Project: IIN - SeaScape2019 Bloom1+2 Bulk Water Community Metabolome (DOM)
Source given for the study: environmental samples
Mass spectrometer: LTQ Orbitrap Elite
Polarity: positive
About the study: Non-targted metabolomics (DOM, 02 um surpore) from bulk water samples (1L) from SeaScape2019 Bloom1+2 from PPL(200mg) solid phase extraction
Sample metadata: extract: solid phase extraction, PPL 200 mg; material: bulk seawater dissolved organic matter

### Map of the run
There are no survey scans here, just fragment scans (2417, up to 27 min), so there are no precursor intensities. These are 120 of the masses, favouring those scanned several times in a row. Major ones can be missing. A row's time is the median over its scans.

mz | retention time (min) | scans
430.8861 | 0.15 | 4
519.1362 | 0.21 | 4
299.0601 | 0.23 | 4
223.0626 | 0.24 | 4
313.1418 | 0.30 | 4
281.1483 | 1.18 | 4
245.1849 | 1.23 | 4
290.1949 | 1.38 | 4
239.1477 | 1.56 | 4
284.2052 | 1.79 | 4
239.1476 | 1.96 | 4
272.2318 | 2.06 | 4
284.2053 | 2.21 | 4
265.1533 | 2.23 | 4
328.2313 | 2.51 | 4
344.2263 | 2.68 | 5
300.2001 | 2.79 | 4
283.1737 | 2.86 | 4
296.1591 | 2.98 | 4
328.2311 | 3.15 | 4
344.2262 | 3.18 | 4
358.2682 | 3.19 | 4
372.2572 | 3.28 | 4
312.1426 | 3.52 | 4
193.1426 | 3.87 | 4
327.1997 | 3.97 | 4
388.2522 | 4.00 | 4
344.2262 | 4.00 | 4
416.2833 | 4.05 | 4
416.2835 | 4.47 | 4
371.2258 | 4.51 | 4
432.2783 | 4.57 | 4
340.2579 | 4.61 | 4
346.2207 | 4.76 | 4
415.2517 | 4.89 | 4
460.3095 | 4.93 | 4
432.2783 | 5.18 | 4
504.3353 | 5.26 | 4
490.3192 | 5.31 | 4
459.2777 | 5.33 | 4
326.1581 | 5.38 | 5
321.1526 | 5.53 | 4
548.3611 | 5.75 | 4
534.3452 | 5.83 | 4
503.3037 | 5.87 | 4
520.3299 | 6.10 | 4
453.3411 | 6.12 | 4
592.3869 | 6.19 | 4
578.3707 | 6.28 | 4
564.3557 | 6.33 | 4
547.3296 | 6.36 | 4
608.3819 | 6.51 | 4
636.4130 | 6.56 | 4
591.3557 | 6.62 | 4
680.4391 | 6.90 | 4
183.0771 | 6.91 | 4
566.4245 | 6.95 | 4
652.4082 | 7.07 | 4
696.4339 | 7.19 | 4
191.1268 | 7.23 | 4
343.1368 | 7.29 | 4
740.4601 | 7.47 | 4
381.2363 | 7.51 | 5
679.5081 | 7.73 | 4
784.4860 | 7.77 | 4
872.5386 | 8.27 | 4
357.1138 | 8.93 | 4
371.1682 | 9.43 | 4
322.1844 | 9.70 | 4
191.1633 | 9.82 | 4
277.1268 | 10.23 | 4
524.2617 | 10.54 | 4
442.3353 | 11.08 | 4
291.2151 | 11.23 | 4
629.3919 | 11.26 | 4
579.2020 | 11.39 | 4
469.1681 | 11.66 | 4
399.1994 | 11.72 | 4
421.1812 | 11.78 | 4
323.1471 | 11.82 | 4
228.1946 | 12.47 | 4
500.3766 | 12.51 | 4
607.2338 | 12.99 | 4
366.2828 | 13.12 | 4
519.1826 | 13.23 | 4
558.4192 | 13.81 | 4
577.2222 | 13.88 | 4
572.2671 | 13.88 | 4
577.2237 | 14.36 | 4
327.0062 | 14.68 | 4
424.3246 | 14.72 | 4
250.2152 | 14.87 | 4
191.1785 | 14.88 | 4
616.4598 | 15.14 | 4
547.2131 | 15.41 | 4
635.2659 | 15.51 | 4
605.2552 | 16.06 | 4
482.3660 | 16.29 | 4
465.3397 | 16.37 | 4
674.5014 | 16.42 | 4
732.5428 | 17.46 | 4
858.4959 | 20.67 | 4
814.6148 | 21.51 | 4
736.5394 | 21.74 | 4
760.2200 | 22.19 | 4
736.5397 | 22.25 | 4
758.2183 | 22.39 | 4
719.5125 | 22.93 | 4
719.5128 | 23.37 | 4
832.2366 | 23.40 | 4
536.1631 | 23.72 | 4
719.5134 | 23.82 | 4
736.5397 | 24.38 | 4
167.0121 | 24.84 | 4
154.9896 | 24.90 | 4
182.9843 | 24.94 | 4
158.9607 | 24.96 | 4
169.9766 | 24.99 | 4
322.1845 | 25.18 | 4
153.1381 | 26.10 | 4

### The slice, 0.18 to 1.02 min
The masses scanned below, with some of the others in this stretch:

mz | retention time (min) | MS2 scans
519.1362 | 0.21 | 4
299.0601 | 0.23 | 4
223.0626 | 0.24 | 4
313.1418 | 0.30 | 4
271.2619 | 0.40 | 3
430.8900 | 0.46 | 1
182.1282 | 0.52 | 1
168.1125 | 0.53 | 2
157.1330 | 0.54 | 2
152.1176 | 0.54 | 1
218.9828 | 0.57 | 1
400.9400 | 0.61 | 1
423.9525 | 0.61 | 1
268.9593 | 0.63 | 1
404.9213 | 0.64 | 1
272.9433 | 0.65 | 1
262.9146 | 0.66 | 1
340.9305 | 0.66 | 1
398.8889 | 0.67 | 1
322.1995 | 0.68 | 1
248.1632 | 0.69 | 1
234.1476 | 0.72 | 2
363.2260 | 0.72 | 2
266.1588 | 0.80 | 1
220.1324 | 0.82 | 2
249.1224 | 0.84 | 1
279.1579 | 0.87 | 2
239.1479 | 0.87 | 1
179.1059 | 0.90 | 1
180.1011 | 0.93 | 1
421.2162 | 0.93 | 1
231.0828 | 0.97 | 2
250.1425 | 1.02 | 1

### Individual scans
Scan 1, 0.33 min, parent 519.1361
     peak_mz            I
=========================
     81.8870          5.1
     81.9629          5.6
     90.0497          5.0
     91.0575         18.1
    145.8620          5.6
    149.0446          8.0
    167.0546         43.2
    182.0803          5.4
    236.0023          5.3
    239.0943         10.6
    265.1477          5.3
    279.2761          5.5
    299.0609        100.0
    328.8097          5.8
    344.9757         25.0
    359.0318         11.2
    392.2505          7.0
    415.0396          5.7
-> Likely siloxane background ion.

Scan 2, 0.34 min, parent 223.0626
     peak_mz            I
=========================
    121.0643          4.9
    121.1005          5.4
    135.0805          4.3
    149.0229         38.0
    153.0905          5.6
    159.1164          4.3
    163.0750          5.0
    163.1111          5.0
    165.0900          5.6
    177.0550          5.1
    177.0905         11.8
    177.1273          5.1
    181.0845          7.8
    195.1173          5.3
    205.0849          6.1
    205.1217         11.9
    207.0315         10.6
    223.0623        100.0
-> Reads as calcium adduct ion (CaC10H15O3+).

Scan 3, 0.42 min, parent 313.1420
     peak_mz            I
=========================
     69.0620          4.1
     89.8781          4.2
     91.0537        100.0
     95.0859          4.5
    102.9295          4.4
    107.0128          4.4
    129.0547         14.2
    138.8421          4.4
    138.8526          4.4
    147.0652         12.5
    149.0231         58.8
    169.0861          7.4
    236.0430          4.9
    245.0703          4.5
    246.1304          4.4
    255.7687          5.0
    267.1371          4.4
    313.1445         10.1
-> Fragments: 149.0231 C8H5O3+, 91.0537 C7H7+. Tentatively Benzyl butyl phthalate, CCCCOC(=O)c1ccccc1C(=O)OCc1ccccc1 or a related isomer (C19H20O4, [M+H]+).

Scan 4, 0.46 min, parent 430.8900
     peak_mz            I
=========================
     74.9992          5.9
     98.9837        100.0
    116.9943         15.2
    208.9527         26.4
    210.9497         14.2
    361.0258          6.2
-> Likely inorganic or metal-containing ion.

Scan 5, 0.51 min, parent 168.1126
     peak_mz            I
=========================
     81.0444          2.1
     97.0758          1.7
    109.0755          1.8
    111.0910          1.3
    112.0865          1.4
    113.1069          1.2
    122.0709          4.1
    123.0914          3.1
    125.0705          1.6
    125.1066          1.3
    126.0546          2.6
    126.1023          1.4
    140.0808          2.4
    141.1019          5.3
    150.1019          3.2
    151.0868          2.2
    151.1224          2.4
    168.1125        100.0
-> Ion formula probably C8H14N3O+.

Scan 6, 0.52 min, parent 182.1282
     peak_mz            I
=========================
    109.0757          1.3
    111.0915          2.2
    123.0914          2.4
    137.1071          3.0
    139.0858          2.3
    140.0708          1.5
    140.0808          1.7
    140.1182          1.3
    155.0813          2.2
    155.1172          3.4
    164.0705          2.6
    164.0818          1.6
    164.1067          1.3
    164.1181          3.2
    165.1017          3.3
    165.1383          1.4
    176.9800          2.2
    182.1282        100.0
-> Assigned product ions: 165.1017 C9H13N2O+, 164.1181 C9H14N3+, 155.1172 C8H15N2O+, 137.1071 C8H13N2+. Ion formula probably C9H16N3O+.
Structure candidates for C9H15N3O [M+H]+, most likely first: Azepexole, CCN1CCc2nc(N)oc2CC1, p=0.22; other, p=0.78

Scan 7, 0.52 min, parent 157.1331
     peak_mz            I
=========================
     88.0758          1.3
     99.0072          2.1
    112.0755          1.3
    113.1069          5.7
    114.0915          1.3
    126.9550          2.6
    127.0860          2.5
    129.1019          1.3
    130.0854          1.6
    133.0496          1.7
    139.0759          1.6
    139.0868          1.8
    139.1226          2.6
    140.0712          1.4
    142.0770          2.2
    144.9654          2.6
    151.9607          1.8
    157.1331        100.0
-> Ion formula probably C8H17N2O+. The call may need more than this one scan.

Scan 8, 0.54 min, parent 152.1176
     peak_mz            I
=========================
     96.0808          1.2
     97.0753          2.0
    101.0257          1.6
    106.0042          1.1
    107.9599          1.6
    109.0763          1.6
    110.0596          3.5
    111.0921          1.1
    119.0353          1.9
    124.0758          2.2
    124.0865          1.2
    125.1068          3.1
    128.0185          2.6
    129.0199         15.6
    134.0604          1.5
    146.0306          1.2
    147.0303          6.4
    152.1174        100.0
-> Ion formula probably C8H14N3+. The call may need more than this one scan.

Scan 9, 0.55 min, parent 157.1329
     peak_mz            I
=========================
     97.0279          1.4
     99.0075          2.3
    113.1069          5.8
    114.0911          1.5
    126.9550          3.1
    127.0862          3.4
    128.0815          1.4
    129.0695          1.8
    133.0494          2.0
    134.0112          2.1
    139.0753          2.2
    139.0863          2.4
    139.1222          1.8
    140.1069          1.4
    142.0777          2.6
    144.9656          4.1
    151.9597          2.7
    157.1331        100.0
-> Ion formula probably C8H17N2O+. The call may need more than this one scan.

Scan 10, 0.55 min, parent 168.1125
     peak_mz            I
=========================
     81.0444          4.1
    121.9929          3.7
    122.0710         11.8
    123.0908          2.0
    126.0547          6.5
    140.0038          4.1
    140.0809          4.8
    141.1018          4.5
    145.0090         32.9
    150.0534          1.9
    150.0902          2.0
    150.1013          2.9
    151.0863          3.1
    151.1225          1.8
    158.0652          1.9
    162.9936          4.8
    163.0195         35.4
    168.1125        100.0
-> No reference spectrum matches. Formula: undetermined. Losses from the precursor: HCN to 141.1018, C2H4 to 140.0809, C2H6O to 122.0710. Low-mass fragments fit 151.0863 C8H11N2O+, 141.1018 C7H13N2O+, 140.0809 C6H10N3O+, 122.0710 C6H8N3+, 81.0444 C4H5N2+.

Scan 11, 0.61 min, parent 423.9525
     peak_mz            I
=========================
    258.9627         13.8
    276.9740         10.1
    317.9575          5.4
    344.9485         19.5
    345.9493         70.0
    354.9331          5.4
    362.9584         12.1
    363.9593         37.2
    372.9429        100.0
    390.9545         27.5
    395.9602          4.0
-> Likely inorganic or metal-containing ion.

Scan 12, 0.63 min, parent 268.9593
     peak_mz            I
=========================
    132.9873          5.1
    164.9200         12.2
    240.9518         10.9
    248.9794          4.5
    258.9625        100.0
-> Likely inorganic or metal-containing ion.

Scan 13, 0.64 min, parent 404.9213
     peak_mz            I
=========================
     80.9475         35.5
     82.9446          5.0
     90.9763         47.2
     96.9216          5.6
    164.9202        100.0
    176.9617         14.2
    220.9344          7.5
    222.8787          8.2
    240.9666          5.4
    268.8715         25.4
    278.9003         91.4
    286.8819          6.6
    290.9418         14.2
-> Likely inorganic or metal-containing ion.

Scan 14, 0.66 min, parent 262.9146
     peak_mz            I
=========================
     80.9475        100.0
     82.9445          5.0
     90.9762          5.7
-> Likely inorganic or metal-containing ion.

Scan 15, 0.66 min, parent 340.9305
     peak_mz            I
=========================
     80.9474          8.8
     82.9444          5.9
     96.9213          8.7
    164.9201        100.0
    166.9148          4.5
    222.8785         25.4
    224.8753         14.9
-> Likely inorganic or metal-containing ion.

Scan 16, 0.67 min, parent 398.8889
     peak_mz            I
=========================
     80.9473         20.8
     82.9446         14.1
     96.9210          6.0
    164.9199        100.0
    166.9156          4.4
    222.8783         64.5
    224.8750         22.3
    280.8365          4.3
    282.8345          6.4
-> Likely inorganic or metal-containing ion.

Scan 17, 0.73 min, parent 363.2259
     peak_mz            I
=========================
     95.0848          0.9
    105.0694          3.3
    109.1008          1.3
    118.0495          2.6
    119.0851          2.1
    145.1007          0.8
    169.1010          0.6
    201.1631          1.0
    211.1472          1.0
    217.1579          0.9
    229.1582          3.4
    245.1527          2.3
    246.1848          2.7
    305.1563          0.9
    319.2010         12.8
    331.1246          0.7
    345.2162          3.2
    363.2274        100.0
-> Assigned product ions: 345.2162 C20H29N2O3+, 319.2010 C18H27N2O3+, 246.1848 C16H24NO+, 229.1582 C16H21O+, 118.0495 C4H8NO3+, 105.0694 C8H9+. Ion formula probably C20H31N2O4+.

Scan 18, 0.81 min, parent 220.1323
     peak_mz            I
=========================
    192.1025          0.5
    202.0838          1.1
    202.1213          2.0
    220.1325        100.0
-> C13H18NO2+; most likely C13H17NO2 as [M+H]+. No structure assigned.

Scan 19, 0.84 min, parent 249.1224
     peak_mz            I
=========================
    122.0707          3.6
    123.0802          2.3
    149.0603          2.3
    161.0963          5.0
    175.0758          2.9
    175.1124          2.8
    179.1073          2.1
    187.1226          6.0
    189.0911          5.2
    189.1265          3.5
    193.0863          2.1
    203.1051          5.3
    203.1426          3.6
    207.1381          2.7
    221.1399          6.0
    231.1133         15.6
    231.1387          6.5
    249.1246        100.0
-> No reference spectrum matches. Formula: undetermined. Losses from the precursor: H2O to 231.1133. Low-mass fragments fit 123.0802 C8H11O+.

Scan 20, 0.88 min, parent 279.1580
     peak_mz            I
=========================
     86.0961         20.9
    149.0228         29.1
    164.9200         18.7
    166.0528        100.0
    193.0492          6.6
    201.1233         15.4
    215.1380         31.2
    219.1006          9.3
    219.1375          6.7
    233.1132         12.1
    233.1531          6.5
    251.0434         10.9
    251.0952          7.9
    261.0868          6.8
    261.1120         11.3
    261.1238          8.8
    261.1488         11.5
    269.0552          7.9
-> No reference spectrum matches. Formula: undetermined. Losses from the precursor: H2O to 261.1488. Low-mass fragments fit 86.0961 C5H12N+. Often a marker: 86.0961 (leucine or isoleucine immonium); isomers are possible.

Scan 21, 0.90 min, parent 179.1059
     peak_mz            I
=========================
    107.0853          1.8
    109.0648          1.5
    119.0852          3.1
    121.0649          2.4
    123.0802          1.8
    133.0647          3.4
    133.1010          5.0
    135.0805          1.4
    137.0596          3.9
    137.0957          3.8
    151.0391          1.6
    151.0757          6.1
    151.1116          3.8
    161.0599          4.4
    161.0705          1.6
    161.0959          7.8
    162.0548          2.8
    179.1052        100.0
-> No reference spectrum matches. Formula: undetermined. Losses from the precursor: H2O to 161.0959, C2H4 to 151.0757, C3H6 to 137.0596, CH2O2 to 133.1010. Low-mass fragments fit 151.1116 C10H15O+, 137.0957 C9H13O+, 137.0596 C8H9O2+, 133.1010 C10H13+, 119.0852 C9H11+.

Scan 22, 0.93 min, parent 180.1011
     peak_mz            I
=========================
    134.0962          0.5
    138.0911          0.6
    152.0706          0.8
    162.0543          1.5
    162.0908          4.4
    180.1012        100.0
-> Fragment formulas: 162.0908 C10H12NO+, 152.0706 C8H10NO2+, 138.0911 C8H12NO+, 134.0962 C9H12N+. Tentatively fusaric acid, CCCCc1ccc(C(=O)O)nc1 (C10H13NO2, [M+H]+).
Structure candidates for C10H13NO2 [M+H]+, most likely first: fusaric acid, CCCCc1ccc(C(=O)O)nc1, p=0.55; 5-acetyl-1-prop-2-enyl-2,3-dihydropyridin-4-one, C=CCN1C=C(C(C)=O)C(=O)CC1, p=0.04; other, p=0.41

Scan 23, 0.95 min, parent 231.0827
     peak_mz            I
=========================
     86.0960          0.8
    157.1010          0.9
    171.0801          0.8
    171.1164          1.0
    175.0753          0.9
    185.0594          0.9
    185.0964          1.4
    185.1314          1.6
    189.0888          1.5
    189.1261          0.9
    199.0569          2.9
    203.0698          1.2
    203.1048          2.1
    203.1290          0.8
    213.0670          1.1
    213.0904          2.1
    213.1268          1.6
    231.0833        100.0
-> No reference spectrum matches. Formula: undetermined. Losses from the precursor: CH4O to 199.0569. Low-mass fragments fit 171.1164 C13H15+, 157.1010 C12H13+.

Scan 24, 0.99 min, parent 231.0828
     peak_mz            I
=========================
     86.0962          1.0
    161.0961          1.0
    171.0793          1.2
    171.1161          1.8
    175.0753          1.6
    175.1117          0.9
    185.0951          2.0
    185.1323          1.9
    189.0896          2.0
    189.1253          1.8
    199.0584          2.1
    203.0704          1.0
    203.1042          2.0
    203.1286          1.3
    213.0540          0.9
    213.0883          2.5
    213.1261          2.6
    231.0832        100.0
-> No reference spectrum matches. Formula: undetermined. Low-mass fragments fit 171.1161 C13H15+.

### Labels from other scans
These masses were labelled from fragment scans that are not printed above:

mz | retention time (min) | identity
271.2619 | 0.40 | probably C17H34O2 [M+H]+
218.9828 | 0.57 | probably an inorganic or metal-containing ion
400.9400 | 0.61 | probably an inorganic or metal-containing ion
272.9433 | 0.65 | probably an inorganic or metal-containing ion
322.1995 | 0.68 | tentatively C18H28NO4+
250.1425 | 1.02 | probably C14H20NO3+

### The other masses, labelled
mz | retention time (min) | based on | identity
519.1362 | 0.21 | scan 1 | probably a siloxane background ion
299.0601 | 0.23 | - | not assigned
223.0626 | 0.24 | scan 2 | probably a calcium adduct ion
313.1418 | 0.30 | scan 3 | tentatively Benzyl butyl phthalate or an isomer, C19H20O4 [M+H]+, usually a lab contaminant
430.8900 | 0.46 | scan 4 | probably an inorganic or metal-containing ion
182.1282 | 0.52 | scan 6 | tentatively C9H16N3O+
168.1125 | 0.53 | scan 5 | tentatively C8H14N3O+
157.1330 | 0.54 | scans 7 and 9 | tentatively C8H17N2O+
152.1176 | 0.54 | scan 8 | tentatively C8H14N3+
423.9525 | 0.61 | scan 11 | probably an inorganic or metal-containing ion
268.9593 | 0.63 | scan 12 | probably an inorganic or metal-containing ion
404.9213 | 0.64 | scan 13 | probably an inorganic or metal-containing ion
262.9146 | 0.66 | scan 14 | probably an inorganic or metal-containing ion
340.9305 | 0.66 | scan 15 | probably an inorganic or metal-containing ion
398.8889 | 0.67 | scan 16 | probably an inorganic or metal-containing ion
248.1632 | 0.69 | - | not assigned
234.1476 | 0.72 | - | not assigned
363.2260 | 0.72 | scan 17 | tentatively C20H31N2O4+
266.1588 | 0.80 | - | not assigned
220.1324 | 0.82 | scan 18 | probably C13H17NO2 [M+H]+
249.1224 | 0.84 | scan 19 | not assigned
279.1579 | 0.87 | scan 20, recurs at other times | not assigned (perhaps background, or a peak's tail)
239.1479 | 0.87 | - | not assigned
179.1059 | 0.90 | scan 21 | not assigned
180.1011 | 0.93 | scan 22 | tentatively fusaric acid, C10H13NO2 [M+H]+
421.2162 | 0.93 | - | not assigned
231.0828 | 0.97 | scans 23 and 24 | not assigned